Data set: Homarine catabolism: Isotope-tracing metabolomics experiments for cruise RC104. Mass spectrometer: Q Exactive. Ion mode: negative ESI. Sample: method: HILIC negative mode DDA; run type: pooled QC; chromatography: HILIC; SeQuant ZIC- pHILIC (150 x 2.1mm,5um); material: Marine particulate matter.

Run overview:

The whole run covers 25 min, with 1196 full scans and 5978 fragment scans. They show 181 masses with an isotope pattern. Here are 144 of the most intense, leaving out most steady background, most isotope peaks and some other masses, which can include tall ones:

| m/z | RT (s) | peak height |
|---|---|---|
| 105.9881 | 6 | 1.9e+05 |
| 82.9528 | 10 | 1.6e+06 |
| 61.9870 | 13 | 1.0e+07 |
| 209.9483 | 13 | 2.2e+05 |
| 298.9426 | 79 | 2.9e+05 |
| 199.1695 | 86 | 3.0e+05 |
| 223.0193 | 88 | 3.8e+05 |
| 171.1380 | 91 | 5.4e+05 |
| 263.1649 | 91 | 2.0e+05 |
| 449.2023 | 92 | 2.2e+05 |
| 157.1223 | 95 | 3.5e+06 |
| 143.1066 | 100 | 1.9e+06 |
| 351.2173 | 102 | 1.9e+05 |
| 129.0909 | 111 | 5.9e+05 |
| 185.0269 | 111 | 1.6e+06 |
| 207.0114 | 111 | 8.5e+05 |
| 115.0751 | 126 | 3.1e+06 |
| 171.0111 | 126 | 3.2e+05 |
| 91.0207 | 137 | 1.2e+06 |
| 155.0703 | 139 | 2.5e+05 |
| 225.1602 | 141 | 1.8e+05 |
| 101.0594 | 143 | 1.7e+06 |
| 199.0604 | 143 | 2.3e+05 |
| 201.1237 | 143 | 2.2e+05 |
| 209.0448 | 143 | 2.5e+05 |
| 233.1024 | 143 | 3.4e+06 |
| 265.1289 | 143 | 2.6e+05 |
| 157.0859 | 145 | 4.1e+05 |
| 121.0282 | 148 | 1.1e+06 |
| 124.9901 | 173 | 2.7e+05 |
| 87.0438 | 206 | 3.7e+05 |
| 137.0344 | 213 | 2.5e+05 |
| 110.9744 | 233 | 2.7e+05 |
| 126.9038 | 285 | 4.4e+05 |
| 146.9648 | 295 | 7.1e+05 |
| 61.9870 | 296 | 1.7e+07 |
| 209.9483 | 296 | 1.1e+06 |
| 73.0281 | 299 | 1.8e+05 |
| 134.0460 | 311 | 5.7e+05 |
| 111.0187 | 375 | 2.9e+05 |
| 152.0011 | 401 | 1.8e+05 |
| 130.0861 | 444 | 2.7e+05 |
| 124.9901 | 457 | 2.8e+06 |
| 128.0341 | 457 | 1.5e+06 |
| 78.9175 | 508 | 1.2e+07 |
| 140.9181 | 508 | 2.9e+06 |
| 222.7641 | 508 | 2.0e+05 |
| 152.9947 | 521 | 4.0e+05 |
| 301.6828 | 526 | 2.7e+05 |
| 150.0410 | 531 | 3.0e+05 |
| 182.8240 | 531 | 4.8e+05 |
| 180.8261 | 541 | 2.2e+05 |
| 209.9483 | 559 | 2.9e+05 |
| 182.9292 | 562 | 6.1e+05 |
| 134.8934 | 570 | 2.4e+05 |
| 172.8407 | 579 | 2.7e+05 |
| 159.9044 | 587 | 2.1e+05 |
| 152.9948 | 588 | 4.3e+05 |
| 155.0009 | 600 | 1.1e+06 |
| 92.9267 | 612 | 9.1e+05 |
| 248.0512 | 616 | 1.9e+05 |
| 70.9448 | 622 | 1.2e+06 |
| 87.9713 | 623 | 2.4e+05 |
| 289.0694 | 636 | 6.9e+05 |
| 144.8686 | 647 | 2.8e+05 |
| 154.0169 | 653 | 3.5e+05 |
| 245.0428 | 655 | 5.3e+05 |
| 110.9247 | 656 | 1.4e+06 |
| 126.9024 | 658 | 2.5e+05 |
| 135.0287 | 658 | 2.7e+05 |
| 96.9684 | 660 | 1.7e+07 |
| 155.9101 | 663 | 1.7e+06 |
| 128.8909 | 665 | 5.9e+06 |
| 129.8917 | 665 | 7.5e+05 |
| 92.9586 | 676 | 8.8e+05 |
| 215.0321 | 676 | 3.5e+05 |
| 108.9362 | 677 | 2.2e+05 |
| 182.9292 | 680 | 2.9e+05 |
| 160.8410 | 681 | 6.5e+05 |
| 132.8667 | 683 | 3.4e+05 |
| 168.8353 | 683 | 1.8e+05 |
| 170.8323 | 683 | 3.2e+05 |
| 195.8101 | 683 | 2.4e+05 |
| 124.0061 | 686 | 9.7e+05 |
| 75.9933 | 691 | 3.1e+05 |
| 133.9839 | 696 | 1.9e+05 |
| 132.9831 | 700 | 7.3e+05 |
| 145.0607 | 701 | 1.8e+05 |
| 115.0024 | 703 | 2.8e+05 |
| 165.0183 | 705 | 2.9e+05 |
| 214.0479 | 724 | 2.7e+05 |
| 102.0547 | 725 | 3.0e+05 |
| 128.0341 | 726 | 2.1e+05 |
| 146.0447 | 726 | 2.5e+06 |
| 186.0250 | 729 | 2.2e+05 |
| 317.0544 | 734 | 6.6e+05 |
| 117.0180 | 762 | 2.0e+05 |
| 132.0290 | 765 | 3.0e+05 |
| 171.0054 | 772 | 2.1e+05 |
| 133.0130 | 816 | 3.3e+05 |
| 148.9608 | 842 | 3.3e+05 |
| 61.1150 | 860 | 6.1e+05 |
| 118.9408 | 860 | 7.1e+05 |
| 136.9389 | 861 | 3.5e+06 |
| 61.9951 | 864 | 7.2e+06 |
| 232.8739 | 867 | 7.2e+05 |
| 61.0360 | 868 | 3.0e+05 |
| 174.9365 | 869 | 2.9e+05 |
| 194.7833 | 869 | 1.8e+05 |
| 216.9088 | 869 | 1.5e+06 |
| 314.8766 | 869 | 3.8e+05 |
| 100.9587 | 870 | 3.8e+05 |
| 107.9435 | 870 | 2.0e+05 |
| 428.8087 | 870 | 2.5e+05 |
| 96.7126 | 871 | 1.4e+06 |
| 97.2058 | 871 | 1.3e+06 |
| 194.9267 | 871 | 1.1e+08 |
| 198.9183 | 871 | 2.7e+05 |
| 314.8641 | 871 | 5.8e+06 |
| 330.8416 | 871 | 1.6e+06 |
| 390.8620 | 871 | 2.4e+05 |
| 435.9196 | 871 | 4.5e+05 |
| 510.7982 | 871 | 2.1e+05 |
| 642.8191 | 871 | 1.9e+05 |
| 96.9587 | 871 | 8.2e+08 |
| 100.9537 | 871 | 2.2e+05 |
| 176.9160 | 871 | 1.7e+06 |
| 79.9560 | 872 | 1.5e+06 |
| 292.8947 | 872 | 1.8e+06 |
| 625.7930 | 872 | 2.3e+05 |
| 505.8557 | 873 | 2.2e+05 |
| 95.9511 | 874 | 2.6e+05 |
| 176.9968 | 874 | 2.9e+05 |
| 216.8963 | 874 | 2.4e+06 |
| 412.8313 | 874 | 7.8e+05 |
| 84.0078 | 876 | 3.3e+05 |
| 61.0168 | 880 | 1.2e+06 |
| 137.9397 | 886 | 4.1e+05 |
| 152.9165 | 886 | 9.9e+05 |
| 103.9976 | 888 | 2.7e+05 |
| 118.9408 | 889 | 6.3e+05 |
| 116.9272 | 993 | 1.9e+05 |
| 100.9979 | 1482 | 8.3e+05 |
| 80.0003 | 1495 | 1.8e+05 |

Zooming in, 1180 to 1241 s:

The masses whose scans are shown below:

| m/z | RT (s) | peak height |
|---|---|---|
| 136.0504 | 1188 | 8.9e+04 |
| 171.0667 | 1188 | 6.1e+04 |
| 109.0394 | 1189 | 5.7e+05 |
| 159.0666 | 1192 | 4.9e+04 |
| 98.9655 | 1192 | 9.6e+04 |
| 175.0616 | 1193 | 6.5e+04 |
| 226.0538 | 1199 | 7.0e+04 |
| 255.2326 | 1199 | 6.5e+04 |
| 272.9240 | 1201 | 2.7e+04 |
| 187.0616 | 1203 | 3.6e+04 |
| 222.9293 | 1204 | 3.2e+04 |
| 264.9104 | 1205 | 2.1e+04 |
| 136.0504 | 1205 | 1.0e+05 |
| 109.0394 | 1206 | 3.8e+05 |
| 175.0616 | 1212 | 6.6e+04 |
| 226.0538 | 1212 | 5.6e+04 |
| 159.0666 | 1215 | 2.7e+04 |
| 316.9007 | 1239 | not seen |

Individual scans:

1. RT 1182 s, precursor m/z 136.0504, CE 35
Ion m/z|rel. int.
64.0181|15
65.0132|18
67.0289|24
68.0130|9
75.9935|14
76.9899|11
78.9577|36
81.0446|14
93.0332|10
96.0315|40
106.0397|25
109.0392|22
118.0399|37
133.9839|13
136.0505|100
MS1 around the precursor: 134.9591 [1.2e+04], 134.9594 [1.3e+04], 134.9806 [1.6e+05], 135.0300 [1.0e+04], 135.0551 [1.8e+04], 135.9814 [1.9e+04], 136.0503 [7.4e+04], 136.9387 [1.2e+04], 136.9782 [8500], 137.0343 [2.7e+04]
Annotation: Losses from the precursor: H2O to 118.0399, HCN to 109.0392, CH2O to 106.0397.

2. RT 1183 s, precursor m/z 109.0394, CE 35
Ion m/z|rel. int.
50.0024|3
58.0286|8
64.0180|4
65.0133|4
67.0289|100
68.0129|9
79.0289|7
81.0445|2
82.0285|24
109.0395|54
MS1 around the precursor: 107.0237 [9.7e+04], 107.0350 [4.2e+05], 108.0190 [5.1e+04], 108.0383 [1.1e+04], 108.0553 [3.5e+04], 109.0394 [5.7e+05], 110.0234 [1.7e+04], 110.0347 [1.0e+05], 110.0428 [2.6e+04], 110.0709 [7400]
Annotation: Losses from the precursor: HCN to 82.0285, C2H2O to 67.0289.

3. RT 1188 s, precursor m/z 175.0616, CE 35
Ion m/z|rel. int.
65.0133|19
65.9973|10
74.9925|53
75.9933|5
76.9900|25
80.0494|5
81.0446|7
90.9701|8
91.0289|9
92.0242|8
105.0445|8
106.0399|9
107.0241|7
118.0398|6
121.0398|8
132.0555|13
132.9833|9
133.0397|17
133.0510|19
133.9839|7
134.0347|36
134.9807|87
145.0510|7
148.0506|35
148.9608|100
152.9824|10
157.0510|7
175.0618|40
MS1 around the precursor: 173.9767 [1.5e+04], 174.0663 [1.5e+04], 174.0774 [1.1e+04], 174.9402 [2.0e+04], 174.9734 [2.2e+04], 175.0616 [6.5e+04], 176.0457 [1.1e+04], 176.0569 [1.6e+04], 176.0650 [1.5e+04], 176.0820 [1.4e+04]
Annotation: Losses from the precursor: HCN to 148.0506, C2H2O to 133.0510, HNCO to 132.0555.

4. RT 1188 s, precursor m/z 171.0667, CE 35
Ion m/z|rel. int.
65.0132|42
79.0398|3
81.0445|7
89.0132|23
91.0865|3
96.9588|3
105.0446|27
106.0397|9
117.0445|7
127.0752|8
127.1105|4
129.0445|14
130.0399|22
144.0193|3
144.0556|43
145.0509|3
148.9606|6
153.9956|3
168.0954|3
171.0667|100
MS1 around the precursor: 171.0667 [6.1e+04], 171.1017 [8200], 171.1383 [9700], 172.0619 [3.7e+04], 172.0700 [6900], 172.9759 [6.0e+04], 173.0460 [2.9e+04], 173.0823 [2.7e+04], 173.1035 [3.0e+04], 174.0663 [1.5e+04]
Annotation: Ion formula probably C9H7N4-. This spectrum alone may not be enough to confirm it.

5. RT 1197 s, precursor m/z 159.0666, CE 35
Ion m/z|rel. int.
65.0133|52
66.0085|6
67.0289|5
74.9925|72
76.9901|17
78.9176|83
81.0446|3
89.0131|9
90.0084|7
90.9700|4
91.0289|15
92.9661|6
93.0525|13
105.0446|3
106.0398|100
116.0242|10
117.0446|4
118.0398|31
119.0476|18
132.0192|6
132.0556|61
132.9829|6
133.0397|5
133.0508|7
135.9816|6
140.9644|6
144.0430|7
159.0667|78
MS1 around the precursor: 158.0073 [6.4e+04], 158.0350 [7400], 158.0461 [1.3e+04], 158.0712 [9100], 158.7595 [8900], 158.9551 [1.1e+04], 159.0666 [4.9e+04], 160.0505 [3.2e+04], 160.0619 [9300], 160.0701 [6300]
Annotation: Ion formula probably C8H7N4-. This spectrum alone may not be enough to confirm it.

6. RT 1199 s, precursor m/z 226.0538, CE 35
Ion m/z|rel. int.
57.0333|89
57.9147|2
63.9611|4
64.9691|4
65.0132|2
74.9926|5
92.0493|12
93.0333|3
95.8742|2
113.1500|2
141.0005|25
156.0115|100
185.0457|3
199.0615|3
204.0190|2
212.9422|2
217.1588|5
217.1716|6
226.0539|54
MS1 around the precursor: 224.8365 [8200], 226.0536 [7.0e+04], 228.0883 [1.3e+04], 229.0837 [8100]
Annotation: Ion formula probably C10H12NO3S-. This spectrum alone may not be enough to confirm it.

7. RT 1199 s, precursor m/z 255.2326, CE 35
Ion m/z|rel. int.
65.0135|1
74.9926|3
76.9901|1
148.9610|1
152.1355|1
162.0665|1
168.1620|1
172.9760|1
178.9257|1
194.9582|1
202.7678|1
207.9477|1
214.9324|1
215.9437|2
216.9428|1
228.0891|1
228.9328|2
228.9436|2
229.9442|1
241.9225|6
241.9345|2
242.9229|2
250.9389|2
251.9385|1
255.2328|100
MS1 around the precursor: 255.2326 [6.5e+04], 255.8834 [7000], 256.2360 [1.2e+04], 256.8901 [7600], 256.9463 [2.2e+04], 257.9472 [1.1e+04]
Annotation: Composition C16H31O2-; not identified further.

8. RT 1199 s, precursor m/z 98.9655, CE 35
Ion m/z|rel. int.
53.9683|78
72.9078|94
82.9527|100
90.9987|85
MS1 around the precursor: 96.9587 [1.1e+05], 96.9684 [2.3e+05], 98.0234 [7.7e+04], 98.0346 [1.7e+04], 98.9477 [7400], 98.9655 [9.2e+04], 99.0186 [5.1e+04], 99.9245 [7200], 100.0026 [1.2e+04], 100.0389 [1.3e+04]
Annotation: Likely inorganic or metal-containing ion. Estimated probability 0.65.

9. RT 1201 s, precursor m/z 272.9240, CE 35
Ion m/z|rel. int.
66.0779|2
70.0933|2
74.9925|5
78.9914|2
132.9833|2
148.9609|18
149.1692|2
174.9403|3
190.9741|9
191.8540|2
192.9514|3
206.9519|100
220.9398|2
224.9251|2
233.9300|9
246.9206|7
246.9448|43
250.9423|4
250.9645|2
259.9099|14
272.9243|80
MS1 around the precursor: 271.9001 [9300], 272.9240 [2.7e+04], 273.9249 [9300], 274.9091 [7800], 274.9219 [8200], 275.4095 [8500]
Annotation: Likely inorganic or metal-containing ion. Estimated probability 0.80.

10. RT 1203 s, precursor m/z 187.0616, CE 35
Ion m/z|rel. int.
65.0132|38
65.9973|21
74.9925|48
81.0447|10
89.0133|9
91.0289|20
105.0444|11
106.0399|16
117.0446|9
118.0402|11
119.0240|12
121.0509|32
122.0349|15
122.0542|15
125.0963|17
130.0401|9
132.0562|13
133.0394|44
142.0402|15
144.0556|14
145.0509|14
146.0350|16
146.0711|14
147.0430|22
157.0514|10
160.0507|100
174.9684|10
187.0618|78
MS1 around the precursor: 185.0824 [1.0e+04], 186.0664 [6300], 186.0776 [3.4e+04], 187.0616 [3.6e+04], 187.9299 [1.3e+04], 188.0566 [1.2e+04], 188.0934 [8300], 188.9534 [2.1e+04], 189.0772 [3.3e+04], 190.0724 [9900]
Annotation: Losses from the precursor: HCN to 160.0507, C2H2O to 145.0509, HNCO to 144.0556, CH3NO to 142.0402.

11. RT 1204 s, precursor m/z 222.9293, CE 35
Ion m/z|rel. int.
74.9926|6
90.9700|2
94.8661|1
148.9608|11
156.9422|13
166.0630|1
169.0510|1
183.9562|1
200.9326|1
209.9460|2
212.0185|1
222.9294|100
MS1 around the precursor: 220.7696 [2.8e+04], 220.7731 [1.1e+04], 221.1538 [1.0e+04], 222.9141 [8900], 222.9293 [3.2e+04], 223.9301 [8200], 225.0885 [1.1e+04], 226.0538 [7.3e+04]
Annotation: Likely inorganic or metal-containing ion. Estimated probability 0.80.

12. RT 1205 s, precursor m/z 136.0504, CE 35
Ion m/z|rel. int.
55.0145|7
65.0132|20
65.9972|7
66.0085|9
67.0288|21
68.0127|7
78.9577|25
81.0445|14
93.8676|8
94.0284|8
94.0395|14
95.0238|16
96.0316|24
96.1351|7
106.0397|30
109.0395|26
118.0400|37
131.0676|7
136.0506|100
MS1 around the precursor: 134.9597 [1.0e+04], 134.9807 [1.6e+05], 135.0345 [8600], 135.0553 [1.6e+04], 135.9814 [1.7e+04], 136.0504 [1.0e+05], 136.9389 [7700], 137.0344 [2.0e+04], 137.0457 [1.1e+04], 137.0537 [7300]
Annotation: Losses from the precursor: H2O to 118.0400, HCN to 109.0395, CH2O to 106.0397, C2H2O to 94.0395.

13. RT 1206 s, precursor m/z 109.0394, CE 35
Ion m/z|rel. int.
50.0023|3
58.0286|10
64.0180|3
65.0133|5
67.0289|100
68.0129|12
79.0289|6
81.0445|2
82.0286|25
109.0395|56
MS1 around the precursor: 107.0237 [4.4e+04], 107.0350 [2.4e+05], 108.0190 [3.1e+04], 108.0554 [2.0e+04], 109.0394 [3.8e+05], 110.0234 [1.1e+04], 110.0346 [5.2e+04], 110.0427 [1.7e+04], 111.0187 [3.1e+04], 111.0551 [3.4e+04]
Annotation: Losses from the precursor: HCN to 82.0286, C2H2O to 67.0289.

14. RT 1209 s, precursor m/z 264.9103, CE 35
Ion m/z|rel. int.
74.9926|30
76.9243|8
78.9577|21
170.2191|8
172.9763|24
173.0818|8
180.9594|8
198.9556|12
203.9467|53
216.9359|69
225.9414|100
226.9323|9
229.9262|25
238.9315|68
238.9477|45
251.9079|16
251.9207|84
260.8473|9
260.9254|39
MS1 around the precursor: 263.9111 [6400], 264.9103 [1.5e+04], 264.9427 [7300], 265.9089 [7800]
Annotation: Likely inorganic or metal-containing ion. Estimated probability 0.80.

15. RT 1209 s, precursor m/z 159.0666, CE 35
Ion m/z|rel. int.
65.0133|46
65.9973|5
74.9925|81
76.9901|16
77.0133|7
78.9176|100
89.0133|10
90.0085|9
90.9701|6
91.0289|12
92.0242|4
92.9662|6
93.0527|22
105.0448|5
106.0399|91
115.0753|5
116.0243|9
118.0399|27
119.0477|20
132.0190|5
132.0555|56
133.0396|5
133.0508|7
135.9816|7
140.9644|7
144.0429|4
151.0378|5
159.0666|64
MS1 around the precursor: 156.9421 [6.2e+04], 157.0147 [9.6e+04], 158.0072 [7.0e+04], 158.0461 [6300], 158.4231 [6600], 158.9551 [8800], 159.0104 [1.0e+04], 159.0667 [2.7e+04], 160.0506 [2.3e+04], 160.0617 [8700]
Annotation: Ion formula probably C8H7N4-. This spectrum alone may not be enough to confirm it.

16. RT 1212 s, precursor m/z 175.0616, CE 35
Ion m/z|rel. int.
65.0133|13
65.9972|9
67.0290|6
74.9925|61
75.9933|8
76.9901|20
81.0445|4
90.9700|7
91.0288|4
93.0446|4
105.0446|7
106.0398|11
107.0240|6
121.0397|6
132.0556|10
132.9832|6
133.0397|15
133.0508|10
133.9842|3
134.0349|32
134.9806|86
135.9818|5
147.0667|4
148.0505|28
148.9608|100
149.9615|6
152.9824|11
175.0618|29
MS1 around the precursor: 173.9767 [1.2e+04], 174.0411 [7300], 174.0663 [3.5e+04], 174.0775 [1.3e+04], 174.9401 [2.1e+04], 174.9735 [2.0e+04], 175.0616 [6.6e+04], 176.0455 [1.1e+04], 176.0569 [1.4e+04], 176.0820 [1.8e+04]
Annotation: Ion formula probably C7H11O5-. Much of the strong signal is not assigned to this ion.

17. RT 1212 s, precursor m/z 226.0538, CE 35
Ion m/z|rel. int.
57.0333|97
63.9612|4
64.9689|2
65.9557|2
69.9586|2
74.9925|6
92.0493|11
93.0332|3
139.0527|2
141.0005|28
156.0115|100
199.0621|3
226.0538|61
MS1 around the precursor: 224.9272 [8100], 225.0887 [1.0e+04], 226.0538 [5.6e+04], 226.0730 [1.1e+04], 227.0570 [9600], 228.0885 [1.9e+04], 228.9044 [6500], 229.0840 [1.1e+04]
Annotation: Ion formula probably C10H12NO3S-. This spectrum alone may not be enough to confirm it.

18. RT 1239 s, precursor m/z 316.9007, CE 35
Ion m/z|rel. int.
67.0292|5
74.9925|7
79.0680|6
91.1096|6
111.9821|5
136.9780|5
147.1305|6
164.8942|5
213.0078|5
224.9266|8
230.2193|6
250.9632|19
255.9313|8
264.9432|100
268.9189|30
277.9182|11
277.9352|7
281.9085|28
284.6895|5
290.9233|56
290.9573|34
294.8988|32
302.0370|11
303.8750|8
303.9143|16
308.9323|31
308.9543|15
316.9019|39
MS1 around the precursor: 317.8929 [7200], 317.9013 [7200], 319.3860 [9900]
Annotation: Likely inorganic or metal-containing ion. Estimated probability 0.80.

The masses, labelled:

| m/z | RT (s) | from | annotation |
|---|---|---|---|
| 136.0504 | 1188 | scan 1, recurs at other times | unknown (perhaps background, or a peak's tail) |
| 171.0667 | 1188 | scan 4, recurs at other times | tentatively C9H7N4- (perhaps background, or a peak's tail) |
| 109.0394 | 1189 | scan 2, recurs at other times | unknown (perhaps background, or a peak's tail) |
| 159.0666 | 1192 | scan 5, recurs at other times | tentatively C8H7N4- (perhaps background, or a peak's tail) |
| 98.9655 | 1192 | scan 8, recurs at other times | probably an inorganic or metal-containing ion (perhaps background, or a peak's tail) |
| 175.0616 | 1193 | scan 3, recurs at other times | unknown (perhaps background, or a peak's tail) |
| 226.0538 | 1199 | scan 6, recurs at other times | tentatively C10H12NO3S- (perhaps background, or a peak's tail) |
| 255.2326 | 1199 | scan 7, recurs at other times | probably C16H31O2- (perhaps background, or a peak's tail) |
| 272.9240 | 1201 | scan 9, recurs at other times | probably an inorganic or metal-containing ion (perhaps background, or a peak's tail) |
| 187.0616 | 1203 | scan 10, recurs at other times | unknown (perhaps background, or a peak's tail) |
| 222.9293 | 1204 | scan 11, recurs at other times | probably an inorganic or metal-containing ion (perhaps background, or a peak's tail) |
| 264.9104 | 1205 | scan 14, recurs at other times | probably an inorganic or metal-containing ion (perhaps background, or a peak's tail) |
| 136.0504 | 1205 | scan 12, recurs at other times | unknown (perhaps background, or a peak's tail) |
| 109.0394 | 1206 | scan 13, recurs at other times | unknown (perhaps background, or a peak's tail) |
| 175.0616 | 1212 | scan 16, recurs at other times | tentatively C7H11O5- (the spectrum may be mixed) (perhaps background, or a peak's tail) |
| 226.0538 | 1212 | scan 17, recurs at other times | tentatively C10H12NO3S- (perhaps background, or a peak's tail) |
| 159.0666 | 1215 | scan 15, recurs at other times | tentatively C8H7N4- (perhaps background, or a peak's tail) |
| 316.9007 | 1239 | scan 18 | probably an inorganic or metal-containing ion (not in the survey scan, so doubtful) |